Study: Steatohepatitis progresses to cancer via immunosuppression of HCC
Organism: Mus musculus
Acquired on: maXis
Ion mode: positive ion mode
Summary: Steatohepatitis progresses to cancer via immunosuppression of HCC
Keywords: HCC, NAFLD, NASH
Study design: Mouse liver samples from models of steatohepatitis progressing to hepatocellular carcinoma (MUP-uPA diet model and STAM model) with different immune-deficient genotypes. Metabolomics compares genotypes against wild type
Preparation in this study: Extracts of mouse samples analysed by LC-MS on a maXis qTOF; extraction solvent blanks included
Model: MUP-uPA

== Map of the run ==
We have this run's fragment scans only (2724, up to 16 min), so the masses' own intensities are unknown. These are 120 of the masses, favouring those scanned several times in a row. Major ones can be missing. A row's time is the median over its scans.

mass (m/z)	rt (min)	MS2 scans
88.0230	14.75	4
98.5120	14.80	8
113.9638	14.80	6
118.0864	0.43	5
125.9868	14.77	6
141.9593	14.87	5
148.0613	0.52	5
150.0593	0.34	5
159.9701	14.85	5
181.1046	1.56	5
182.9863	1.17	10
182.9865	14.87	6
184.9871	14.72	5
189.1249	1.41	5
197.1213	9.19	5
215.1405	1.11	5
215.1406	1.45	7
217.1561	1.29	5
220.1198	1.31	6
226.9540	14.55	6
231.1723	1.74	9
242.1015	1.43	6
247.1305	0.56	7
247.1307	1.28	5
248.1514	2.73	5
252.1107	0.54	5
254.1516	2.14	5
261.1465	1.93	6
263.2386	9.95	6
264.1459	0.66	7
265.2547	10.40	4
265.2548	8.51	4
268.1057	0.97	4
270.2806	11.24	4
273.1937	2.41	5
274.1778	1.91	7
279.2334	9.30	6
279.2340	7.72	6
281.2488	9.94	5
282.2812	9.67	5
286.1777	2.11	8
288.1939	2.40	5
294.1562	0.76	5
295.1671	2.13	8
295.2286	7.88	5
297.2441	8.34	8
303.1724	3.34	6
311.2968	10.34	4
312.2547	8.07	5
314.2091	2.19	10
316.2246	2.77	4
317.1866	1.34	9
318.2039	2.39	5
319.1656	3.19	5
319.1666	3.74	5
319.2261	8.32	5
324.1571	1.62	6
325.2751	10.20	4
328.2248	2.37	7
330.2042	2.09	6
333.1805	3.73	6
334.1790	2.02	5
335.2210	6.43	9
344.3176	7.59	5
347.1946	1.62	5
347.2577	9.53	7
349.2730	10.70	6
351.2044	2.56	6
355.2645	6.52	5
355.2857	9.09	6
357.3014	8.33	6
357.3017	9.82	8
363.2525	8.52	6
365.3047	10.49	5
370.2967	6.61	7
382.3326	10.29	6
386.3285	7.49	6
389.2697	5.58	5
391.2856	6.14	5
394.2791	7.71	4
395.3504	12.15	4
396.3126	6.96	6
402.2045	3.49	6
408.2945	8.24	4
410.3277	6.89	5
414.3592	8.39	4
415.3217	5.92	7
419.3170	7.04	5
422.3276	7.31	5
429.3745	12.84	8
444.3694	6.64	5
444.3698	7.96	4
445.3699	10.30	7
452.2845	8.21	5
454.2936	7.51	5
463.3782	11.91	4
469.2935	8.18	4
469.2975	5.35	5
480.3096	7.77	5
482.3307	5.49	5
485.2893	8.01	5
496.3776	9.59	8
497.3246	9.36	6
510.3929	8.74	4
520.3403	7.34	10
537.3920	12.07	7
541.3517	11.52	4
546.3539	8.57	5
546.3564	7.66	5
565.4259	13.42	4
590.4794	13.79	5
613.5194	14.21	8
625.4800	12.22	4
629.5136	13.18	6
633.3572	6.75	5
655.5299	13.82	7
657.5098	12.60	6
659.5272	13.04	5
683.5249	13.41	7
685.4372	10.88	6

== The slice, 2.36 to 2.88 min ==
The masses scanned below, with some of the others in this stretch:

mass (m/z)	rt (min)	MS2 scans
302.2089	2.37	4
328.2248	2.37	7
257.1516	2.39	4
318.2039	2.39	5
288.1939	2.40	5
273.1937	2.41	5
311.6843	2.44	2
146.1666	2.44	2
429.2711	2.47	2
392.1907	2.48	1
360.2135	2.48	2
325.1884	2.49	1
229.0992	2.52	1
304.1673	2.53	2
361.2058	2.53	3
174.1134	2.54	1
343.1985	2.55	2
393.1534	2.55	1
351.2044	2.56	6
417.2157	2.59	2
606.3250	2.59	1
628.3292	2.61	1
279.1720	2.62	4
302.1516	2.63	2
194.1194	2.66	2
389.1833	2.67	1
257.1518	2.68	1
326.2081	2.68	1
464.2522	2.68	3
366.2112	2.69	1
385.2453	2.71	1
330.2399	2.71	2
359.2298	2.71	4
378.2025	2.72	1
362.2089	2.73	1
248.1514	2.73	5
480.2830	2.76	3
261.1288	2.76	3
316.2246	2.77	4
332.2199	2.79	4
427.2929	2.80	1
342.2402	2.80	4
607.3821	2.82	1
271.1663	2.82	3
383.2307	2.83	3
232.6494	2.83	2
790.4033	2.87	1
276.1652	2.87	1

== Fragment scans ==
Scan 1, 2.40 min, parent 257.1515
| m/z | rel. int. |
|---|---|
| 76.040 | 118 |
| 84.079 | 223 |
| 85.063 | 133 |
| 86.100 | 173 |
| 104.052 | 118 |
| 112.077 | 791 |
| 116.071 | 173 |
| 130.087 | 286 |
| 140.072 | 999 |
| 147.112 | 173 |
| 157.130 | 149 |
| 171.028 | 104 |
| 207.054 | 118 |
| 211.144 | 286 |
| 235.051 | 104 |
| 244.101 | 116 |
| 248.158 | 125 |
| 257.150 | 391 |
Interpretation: Tentative composition C12H21N2O4+. Class: Carboxylic acids and derivatives.
Peak formulas, by exact mass:
- 76.040: C2H6NO2+
- 84.079: C5H10N+
- 85.063: C5H9O+
- 112.077: C6H10NO+
- 116.071: C5H10NO2+
- 130.087: C6H12NO2+
- 140.072: C7H10NO2+
- 147.112: C6H15N2O2+
- 211.144: C11H19N2O2+ (CH2O2 lost)
- 257.150: precursor

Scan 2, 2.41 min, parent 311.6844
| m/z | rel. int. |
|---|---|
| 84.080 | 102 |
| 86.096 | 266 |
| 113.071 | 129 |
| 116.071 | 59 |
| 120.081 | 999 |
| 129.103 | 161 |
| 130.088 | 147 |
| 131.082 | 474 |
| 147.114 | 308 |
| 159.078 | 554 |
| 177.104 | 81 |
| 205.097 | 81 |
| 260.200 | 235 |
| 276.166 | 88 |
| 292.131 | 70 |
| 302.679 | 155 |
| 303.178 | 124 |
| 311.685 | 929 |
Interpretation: By mass alone: 86.096 C5H12N+, 84.080 C5H10N+. Often a marker: 86.096 (leucine or isoleucine immonium); isomers are possible.

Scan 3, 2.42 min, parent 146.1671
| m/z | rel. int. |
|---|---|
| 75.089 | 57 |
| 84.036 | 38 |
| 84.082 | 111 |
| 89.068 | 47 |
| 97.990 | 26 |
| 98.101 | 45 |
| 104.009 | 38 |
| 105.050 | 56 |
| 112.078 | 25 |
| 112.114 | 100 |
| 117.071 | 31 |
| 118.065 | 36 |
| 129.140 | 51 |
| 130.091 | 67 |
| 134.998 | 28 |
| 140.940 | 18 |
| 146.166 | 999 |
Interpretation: Tentative composition C7H20N3+. A better scan would help confirm this.

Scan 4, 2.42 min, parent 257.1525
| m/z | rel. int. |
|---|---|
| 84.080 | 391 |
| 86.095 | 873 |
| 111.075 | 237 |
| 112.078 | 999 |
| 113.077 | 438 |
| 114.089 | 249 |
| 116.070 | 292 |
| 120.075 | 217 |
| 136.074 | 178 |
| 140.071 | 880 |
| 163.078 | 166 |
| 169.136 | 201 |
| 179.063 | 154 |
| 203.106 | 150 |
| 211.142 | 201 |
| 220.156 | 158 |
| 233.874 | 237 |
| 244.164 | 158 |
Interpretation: By mass alone: 112.078 C6H10NO+, 84.080 C5H10N+. Often a marker: 84.080 (lysine or pipecolate immonium); isomers are possible.

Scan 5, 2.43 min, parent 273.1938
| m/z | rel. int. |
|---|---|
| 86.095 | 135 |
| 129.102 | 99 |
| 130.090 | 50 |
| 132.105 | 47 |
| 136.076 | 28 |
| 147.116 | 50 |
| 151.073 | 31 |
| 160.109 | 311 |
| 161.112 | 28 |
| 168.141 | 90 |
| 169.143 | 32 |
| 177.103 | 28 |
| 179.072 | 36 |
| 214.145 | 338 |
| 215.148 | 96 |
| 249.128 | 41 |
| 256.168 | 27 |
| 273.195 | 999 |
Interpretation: Likely formula C12H24N4O3 ([M+H]+, ion C12H25N4O3+). A better scan would help confirm this.
Peak formulas, by exact mass:
- 86.095: C5H12N+
- 129.102: C6H13N2O+
- 136.076: C8H10NO+
- 160.109: C6H14N3O2+
- 168.141: C10H18NO+
- 177.103: C10H13N2O+
- 214.145: C11H20NO3+ (CH5N3 lost)
- 256.168: C12H22N3O3+ (NH3 lost)
- 273.195: precursor
Possible structures for C12H24N4O3 [M+H]+ (probability):
- CCC(C)C(NC(=O)CCCCNC(=N)N)C(=O)O (in silico) (10%)
- CC(C)CC(NC(=O)CCCCNC(=N)N)C(=O)O (in silico) (6%)
- other (84%)

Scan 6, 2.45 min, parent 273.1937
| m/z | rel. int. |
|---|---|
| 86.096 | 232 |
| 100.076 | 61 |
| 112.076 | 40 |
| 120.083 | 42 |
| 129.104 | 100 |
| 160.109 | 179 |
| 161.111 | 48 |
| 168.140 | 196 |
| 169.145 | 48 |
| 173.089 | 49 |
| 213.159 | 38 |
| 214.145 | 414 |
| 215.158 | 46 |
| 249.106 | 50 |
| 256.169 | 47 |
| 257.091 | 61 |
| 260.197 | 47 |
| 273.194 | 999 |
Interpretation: Likely formula C12H24N4O3 ([M+H]+, ion C12H25N4O3+). A better scan would help confirm this.
Peak formulas, by exact mass:
- 86.096: C5H12N+
- 100.076: C5H10NO+
- 112.076: C6H10NO+
- 129.104: C6H13N2O+
- 160.109: C6H14N3O2+
- 168.140: C10H18NO+
- 213.159: C11H21N2O2+ (CH4N2O lost)
- 214.145: C11H20NO3+ (CH5N3 lost)
- 256.169: C12H22N3O3+ (NH3 lost)
- 273.194: precursor
Possible structures for C12H24N4O3 [M+H]+ (probability):
- CCC(C)C(NC(=O)CCCCNC(=N)N)C(=O)O (in silico) (10%)
- CC(C)CC(NC(=O)CCCCNC(=N)N)C(=O)O (in silico) (6%)
- other (84%)

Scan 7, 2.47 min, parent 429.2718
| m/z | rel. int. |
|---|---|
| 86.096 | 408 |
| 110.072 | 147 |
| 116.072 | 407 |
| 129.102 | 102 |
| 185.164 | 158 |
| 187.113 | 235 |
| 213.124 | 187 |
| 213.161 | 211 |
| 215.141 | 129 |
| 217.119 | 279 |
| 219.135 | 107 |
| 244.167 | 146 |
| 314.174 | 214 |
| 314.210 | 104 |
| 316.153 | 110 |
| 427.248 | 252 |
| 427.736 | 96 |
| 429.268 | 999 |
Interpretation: Likely formula C20H36N4O6 ([M+H]+, ion C20H37N4O6+). A better scan would help confirm this.
Peak formulas, by exact mass:
- 86.096: C5H12N+
- 110.072: C5H8N3+
- 116.072: C5H10NO2+
- 129.102: C6H13N2O+
- 185.164: C10H21N2O+
- 187.113: C13H15O+
- 213.124: C10H17N2O3+
- 213.161: C11H21N2O2+
- 217.119: C9H17N2O4+
- 219.135: C9H19N2O4+
- 244.167: C11H22N3O3+
- 314.210: C15H28N3O4+
- 316.153: C13H22N3O6+
- 429.268: precursor
Possible structures for C20H36N4O6 [M+H]+ (probability):
- CCC(C)C(NC(=O)C1CCCN1C(=O)C(NC(=O)C(N)C(C)O)C(C)C)C(=O)O (in silico) (7%)
- CC(C)CC(NC(=O)C1CCCN1C(=O)C(NC(=O)C(N)C(C)O)C(C)C)C(=O)O (in silico) (5%)
- other (88%)

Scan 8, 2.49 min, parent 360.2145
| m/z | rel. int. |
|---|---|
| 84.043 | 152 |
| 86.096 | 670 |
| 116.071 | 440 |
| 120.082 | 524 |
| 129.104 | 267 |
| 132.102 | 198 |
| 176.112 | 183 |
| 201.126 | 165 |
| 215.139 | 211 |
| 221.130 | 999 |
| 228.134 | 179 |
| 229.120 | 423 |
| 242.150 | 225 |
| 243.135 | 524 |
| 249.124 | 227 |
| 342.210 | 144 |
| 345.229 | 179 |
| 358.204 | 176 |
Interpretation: Tentative composition C16H30N3O6+.
Peak formulas, by exact mass:
- 84.043: C4H6NO+
- 86.096: C5H12N+
- 116.071: C5H10NO2+
- 120.082: C8H10N+
- 129.104: C6H13N2O+
- 132.102: C6H14NO2+
- 201.126: C9H17N2O3+
- 215.139: C10H19N2O3+
- 228.134: C10H18N3O3+
- 242.150: C11H20N3O3+
- 243.135: C11H19N2O4+
- 249.124: C13H17N2O3+

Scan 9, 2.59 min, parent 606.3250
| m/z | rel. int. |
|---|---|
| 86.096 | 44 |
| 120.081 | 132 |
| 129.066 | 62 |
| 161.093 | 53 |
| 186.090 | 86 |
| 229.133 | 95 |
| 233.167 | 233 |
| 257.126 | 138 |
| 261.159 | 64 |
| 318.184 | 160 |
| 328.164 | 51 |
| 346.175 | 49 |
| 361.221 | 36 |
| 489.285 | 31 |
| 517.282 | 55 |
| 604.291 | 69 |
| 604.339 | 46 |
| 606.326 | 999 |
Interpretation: Likely formula C28H43N7O8 ([M+H]+, ion C28H44N7O8+).
Peak formulas, by exact mass:
- 86.096: C5H12N+
- 120.081: C8H10N+
- 129.066: C5H9N2O2+
- 161.093: C6H13N2O3+
- 229.133: C14H17N2O+
- 233.167: C14H21N2O+
- 489.285: C24H37N6O5+
- 517.282: C25H37N6O6+ (C3H7NO2 lost)
- 606.326: precursor

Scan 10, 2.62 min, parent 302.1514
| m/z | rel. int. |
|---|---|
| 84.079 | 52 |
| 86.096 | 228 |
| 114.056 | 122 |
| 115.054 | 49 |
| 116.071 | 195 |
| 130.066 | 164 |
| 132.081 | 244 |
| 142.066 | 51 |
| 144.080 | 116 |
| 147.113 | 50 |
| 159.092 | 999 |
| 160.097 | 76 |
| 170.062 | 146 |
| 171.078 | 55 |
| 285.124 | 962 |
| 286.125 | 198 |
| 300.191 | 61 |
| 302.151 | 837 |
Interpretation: Formula C16H19N3O3, ion [M+H]+. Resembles trp-pro (NC(Cc1c[nH]c2ccccc12)C(=O)N1CCCC1C(=O)O) but not peak for peak; possibly an isomer.
Peak formulas, by exact mass:
- 132.081: C9H10N+
- 144.080: C10H10N+
- 159.092: C10H11N2+
- 170.062: C11H8NO+
- 285.124: C16H17N2O3+ (NH3 lost)
- 302.151: precursor

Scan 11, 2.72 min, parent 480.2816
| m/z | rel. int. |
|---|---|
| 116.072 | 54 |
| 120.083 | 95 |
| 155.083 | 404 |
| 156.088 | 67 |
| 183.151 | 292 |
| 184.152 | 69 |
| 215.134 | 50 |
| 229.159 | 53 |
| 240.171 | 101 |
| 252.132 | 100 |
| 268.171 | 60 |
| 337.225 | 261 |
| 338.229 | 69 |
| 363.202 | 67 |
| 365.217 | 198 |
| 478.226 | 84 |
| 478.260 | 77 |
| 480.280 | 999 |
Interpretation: Tentatively CCC(C)C(NC(=O)C1CCCN1C(=O)CNC(=O)C1CCCN1)C(=O)N1CCCC1C(=O)O or a related isomer (C23H37N5O6, [M+H]+).
Peak formulas, by exact mass:
- 116.072: C5H10NO2+
- 120.083: C8H10N+
- 155.083: C7H11N2O2+
- 183.151: C10H19N2O+
- 229.159: C16H21O+
- 240.171: C12H22N3O2+
- 268.171: C18H22NO+
- 363.202: C18H27N4O4+
- 365.217: C18H29N4O4+
- 480.280: precursor
Possible structures for C23H37N5O6 [M+H]+ (probability):
- CCC(C)C(NC(=O)C1CCCN1C(=O)CNC(=O)C1CCCN1)C(=O)N1CCCC1C(=O)O (35%)
- CC(C)CC(NC(=O)C1CCCN1C(=O)CNC(=O)C1CCCN1)C(=O)N1CCCC1C(=O)O (in silico) (4%)
- other (61%)

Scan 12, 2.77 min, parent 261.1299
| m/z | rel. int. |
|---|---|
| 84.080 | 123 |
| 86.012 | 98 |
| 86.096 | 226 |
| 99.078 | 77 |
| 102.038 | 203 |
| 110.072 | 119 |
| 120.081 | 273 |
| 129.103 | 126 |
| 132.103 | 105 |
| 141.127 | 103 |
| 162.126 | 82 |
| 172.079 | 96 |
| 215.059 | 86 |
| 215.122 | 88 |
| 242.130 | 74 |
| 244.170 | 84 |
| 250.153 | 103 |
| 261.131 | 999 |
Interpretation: Neutral losses: CH2O2 to 215.122, C6H10O5 to 99.078. By mass alone: 86.096 C5H12N+, 84.080 C5H10N+. Often a marker: 86.096 (leucine or isoleucine immonium), 84.080 (lysine or pipecolate immonium); isomers are possible. Formula candidates: C11H21N2O3S+ 0.22.

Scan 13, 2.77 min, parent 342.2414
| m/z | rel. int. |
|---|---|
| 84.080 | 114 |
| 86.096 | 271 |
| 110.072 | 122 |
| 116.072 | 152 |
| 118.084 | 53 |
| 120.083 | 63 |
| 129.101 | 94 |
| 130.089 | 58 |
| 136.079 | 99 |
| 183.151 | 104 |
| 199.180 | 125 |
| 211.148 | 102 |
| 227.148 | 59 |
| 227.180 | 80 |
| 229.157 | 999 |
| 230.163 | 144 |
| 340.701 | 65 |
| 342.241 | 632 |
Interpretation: Likely diprotin A, CCC(C)C(N)C(=O)N1CCCC1C(=O)NC(C(=O)O)C(C)CC or a close isomer (C17H31N3O4, [M+H]+).
Peak formulas, by exact mass:
- 84.080: C5H10N+
- 86.096: C5H12N+
- 110.072: C5H8N3+
- 116.072: C5H10NO2+
- 120.083: C8H10N+
- 129.101: C6H13N2O+
- 183.151: C10H19N2O+
- 199.180: C11H23N2O+
- 211.148: C16H19+
- 342.241: precursor
Possible structures for C17H31N3O4 [M+H]+ (probability):
- diprotin A, CCC(C)C(N)C(=O)N1CCCC1C(=O)NC(C(=O)O)C(C)CC (31%)
- Leu-Pro-Ile, CCC(C)C(NC(=O)C1CCCN1C(=O)C(N)CC(C)C)C(=O)O (6%)
- Ile-Pro-Leu, CCC(C)C(N)C(=O)N1CCCC1C(=O)NC(CC(C)C)C(=O)O (4%)
- Leu-Pro-Leu, CC(C)CC(N)C(=O)N1CCCC1C(=O)NC(CC(C)C)C(=O)O (3%)
- other (56%)

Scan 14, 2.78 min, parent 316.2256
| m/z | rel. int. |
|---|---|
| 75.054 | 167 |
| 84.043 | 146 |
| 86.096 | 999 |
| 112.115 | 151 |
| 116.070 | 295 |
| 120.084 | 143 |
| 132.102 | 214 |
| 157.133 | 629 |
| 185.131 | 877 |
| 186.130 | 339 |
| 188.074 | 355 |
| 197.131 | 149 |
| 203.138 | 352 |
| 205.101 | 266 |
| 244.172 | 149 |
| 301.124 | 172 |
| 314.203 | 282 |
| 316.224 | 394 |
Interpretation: Likely formula C15H29N3O4 ([M+H]+, ion C15H30N3O4+). A better scan would help confirm this.
Peak formulas, by exact mass:
- 75.054: C2H7N2O+
- 84.043: C4H6NO+
- 86.096: C5H12N+
- 116.070: C5H10NO2+
- 132.102: C6H14NO2+
- 157.133: C8H17N2O+
- 186.130: C13H16N+
- 197.131: C10H17N2O2+
- 203.138: C9H19N2O3+
- 316.224: precursor

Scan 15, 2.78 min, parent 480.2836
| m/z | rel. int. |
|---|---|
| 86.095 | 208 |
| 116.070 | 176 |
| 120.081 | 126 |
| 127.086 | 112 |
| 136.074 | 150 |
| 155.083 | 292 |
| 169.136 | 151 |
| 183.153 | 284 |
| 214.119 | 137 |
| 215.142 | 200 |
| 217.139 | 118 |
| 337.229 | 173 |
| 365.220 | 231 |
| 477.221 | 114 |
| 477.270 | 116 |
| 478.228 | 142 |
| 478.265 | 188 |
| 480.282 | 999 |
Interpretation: Tentatively CCC(C)C(NC(=O)C1CCCN1C(=O)CNC(=O)C1CCCN1)C(=O)N1CCCC1C(=O)O or a related isomer (C23H37N5O6, [M+H]+). Class: Polypeptides. A better scan would help confirm this.
Peak formulas, by exact mass:
- 86.095: C5H12N+
- 116.070: C5H10NO2+
- 120.081: C8H10N+
- 127.086: C6H11N2O+
- 155.083: C7H11N2O2+
- 214.119: C9H16N3O3+
- 337.229: C22H29N2O+
- 365.220: C18H29N4O4+
- 480.282: precursor
Possible structures for C23H37N5O6 [M+H]+ (probability):
- CCC(C)C(NC(=O)C1CCCN1C(=O)CNC(=O)C1CCCN1)C(=O)N1CCCC1C(=O)O (31%)
- CC(C)CC(NC(=O)C1CCCN1C(=O)CNC(=O)C1CCCN1)C(=O)N1CCCC1C(=O)O (in silico) (4%)
- other (65%)

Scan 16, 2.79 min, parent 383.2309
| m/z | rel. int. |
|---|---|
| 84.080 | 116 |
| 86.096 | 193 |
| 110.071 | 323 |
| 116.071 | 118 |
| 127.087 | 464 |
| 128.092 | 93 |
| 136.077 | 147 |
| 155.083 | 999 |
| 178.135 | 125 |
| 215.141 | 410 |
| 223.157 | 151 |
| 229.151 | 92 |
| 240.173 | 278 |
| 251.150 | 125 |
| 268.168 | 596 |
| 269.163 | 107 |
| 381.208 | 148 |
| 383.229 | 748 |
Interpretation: Likely formula C18H30N4O5 ([M+H]+, ion C18H31N4O5+).
Peak formulas, by exact mass:
- 84.080: C5H10N+
- 86.096: C5H12N+
- 110.071: C5H8N3+
- 116.071: C5H10NO2+
- 127.087: C6H11N2O+
- 136.077: C8H10NO+
- 155.083: C7H11N2O2+
- 178.135: C10H16N3+
- 215.141: C10H19N2O3+
- 251.150: C12H19N4O2+
- 268.168: C13H22N3O3+
- 383.229: precursor

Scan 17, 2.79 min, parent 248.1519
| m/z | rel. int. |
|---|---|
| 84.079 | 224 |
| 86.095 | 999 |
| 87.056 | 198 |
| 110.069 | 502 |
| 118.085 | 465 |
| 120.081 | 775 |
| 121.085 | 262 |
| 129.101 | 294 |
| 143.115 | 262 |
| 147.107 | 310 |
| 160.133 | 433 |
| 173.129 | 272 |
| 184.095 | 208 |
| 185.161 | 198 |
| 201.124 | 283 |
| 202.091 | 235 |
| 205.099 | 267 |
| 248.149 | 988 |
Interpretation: Tentative composition C11H22NO5+. A better scan would help confirm this.

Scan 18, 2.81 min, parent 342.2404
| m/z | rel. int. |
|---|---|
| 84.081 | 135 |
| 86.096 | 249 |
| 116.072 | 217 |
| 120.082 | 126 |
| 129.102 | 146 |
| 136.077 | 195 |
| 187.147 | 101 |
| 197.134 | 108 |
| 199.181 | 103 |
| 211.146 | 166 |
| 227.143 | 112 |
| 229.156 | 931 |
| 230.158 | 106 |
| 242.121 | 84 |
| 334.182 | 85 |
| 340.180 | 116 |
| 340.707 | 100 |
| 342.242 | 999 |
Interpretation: Tentatively diprotin A, CCC(C)C(N)C(=O)N1CCCC1C(=O)NC(C(=O)O)C(C)CC or a related isomer (C17H31N3O4, [M+H]+).
Peak formulas, by exact mass:
- 84.081: C5H10N+
- 86.096: C5H12N+
- 116.072: C5H10NO2+
- 120.082: C8H10N+
- 129.102: C6H13N2O+
- 136.077: C8H10NO+
- 187.147: C14H19+
- 197.134: C15H17+
- 199.181: C11H23N2O+
- 211.146: C11H19N2O2+
- 227.143: C16H19O+
- 229.156: C11H21N2O3+
- 342.242: precursor
Possible structures for C17H31N3O4 [M+H]+ (probability):
- diprotin A, CCC(C)C(N)C(=O)N1CCCC1C(=O)NC(C(=O)O)C(C)CC (16%)
- other (84%)

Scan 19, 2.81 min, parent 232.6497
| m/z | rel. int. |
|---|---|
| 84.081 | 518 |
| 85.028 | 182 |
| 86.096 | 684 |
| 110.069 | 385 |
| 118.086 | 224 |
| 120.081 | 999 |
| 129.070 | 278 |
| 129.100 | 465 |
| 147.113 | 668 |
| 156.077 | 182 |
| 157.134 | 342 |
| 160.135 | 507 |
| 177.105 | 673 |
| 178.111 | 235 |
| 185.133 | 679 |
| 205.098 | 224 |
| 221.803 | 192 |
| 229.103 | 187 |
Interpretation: No annotation.

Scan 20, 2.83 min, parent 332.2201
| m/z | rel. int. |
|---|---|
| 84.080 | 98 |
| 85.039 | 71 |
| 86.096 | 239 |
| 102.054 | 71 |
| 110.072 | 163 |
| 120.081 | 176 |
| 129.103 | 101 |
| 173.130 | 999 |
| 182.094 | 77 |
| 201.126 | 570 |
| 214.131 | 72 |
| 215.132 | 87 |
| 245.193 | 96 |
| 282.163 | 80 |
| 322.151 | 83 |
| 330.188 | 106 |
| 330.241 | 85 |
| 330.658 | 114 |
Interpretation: Tentative composition C15H30N3O5+. A better scan would help confirm this.
Peak formulas, by exact mass:
- 84.080: C5H10N+
- 85.039: C3H5N2O+
- 86.096: C5H12N+
- 102.054: C4H8NO2+
- 110.072: C5H8N3+
- 120.081: C8H10N+
- 129.103: C6H13N2O+
- 173.130: C8H17N2O2+
- 182.094: C8H12N3O2+
Possible structures for C15H29N3O5 [M+H]+ (probability):
- Ser-Leu-Leu, CC(C)CC(NC(=O)C(CC(C)C)NC(=O)C(N)CO)C(=O)O (13%)
- Ser-Ile-Ile, CCC(C)C(NC(=O)C(NC(=O)C(N)CO)C(C)CC)C(=O)O (8%)
- Ser-Ile-Leu, CCC(C)C(NC(=O)C(N)CO)C(=O)NC(CC(C)C)C(=O)O (7%)
- Thr-Val-Leu, CC(C)CC(NC(=O)C(NC(=O)C(N)C(C)O)C(C)C)C(=O)O (6%)
- Ser-Leu-Ile, CCC(C)C(NC(=O)C(CC(C)C)NC(=O)C(N)CO)C(=O)O (5%)
- other (61%)

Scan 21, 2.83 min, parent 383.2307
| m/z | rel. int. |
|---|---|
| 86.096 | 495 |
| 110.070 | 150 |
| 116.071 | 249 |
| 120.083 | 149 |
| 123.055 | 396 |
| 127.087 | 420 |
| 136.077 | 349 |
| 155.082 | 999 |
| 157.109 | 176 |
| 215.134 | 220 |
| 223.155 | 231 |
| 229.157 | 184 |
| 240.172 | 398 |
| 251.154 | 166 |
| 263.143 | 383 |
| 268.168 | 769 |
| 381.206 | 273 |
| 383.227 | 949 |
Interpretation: Likely formula C18H30N4O5 ([M+H]+, ion C18H31N4O5+). A better scan would help confirm this.
Peak formulas, by exact mass:
- 86.096: C5H12N+
- 110.070: C5H8N3+
- 116.071: C5H10NO2+
- 120.083: C8H10N+
- 123.055: C6H7N2O+
- 127.087: C6H11N2O+
- 136.077: C8H10NO+
- 155.082: C7H11N2O2+
- 157.109: C6H13N4O+
- 240.172: C12H22N3O2+
- 251.154: C17H19N2+
- 268.168: C13H22N3O3+
- 383.227: precursor
Possible structures for C18H30N4O5 [M+H]+ (probability):
- CCC(C)C(NC(=O)C1CCCN1C(=O)CN)C(=O)N1CCCC1C(=O)O (10%)
- other (90%)

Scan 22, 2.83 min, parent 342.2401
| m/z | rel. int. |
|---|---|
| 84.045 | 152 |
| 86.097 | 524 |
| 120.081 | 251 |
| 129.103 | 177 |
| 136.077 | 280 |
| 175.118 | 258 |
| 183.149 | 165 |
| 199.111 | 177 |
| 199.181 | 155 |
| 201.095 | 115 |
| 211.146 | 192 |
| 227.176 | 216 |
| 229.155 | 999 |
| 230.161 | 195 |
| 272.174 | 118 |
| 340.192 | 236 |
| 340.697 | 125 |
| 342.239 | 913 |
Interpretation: Tentatively diprotin A, CCC(C)C(N)C(=O)N1CCCC1C(=O)NC(C(=O)O)C(C)CC or a related isomer (C17H31N3O4, [M+H]+).
Peak formulas, by exact mass:
- 84.045: C4H6NO+
- 86.097: C5H12N+
- 120.081: C8H10N+
- 129.103: C6H13N2O+
- 136.077: C8H10NO+
- 183.149: C10H19N2O+
- 199.111: C14H15O+
- 199.181: C11H23N2O+
- 211.146: C11H19N2O2+
- 227.176: C12H23N2O2+
- 229.155: C11H21N2O3+
- 342.239: precursor
Possible structures for C17H31N3O4 [M+H]+ (probability):
- Ile-Ile-Pro, CCC(C)C(N)C(=O)NC(C(=O)N1CCCC1C(=O)O)C(C)CC (7%)
- diprotin A, CCC(C)C(N)C(=O)N1CCCC1C(=O)NC(C(=O)O)C(C)CC (7%)
- other (86%)

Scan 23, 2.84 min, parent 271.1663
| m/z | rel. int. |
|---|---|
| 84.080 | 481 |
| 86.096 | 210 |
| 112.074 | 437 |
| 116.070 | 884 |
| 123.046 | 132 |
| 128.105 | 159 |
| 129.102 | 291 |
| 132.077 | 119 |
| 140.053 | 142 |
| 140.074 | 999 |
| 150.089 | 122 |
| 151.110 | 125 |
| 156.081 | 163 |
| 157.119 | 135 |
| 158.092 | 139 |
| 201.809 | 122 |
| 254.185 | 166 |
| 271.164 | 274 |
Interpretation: Tentative composition C13H23N2O4+.
Peak formulas, by exact mass:
- 84.080: C5H10N+
- 86.096: C5H12N+
- 112.074: C6H10NO+
- 116.070: C5H10NO2+
- 123.046: C7H7O2+
- 129.102: C6H13N2O+
- 151.110: C10H15O+
- 156.081: C11H10N+
- 271.164: precursor

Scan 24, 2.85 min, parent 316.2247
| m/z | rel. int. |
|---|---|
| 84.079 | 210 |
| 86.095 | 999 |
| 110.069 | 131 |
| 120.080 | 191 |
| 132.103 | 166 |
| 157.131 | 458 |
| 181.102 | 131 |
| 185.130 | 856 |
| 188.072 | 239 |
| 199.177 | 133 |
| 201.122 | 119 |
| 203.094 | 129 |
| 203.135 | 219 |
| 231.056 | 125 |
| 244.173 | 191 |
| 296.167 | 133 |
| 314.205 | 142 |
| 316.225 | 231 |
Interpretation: Tentative composition C15H30N3O4+.

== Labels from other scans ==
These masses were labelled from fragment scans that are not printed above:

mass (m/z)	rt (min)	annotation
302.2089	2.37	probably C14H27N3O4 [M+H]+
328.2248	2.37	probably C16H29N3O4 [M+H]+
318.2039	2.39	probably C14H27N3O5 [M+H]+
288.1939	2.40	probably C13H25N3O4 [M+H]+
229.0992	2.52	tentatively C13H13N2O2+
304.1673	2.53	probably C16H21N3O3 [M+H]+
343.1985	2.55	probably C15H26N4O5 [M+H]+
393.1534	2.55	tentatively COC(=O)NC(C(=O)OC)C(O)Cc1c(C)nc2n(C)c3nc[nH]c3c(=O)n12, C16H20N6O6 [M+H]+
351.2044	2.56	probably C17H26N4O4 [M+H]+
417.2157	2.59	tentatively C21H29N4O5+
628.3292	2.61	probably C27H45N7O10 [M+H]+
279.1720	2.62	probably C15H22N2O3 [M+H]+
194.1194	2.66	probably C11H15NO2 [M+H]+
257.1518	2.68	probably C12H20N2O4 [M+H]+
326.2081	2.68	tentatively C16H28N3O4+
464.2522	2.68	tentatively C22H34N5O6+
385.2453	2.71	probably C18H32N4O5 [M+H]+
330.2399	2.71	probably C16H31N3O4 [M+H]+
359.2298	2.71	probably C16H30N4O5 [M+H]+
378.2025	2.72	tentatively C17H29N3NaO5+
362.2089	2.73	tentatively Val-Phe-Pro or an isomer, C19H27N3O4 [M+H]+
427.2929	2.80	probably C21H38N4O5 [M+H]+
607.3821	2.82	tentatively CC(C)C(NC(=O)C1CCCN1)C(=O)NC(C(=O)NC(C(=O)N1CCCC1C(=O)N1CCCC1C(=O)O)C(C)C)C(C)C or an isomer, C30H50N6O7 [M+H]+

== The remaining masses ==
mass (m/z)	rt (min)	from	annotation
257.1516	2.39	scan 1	tentatively C12H21N2O4+
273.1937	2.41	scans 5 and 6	probably C12H24N4O3 [M+H]+
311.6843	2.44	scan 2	unlabelled
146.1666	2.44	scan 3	tentatively C7H20N3+
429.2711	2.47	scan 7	probably C20H36N4O6 [M+H]+
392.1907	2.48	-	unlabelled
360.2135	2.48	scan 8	tentatively C16H30N3O6+
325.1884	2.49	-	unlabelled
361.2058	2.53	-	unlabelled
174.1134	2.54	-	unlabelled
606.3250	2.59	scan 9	probably C28H43N7O8 [M+H]+
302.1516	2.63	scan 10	tentatively trp-pro or an isomer, C16H19N3O3 [M+H]+
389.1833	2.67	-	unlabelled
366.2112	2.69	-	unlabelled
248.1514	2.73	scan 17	tentatively C11H22NO5+
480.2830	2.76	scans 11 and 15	tentatively CCC(C)C(NC(=O)C1CCCN1C(=O)CNC(=O)C1CCCN1)C(=O)N1CCCC1C(=O)O or an isomer, C23H37N5O6 [M+H]+
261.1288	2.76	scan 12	unlabelled
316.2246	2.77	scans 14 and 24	probably C15H29N3O4 [M+H]+
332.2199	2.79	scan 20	tentatively C15H30N3O5+
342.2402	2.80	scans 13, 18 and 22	likely diprotin A or an isomer, C17H31N3O4 [M+H]+
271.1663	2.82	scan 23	tentatively C13H23N2O4+
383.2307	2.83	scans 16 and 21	probably C18H30N4O5 [M+H]+
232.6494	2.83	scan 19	unlabelled
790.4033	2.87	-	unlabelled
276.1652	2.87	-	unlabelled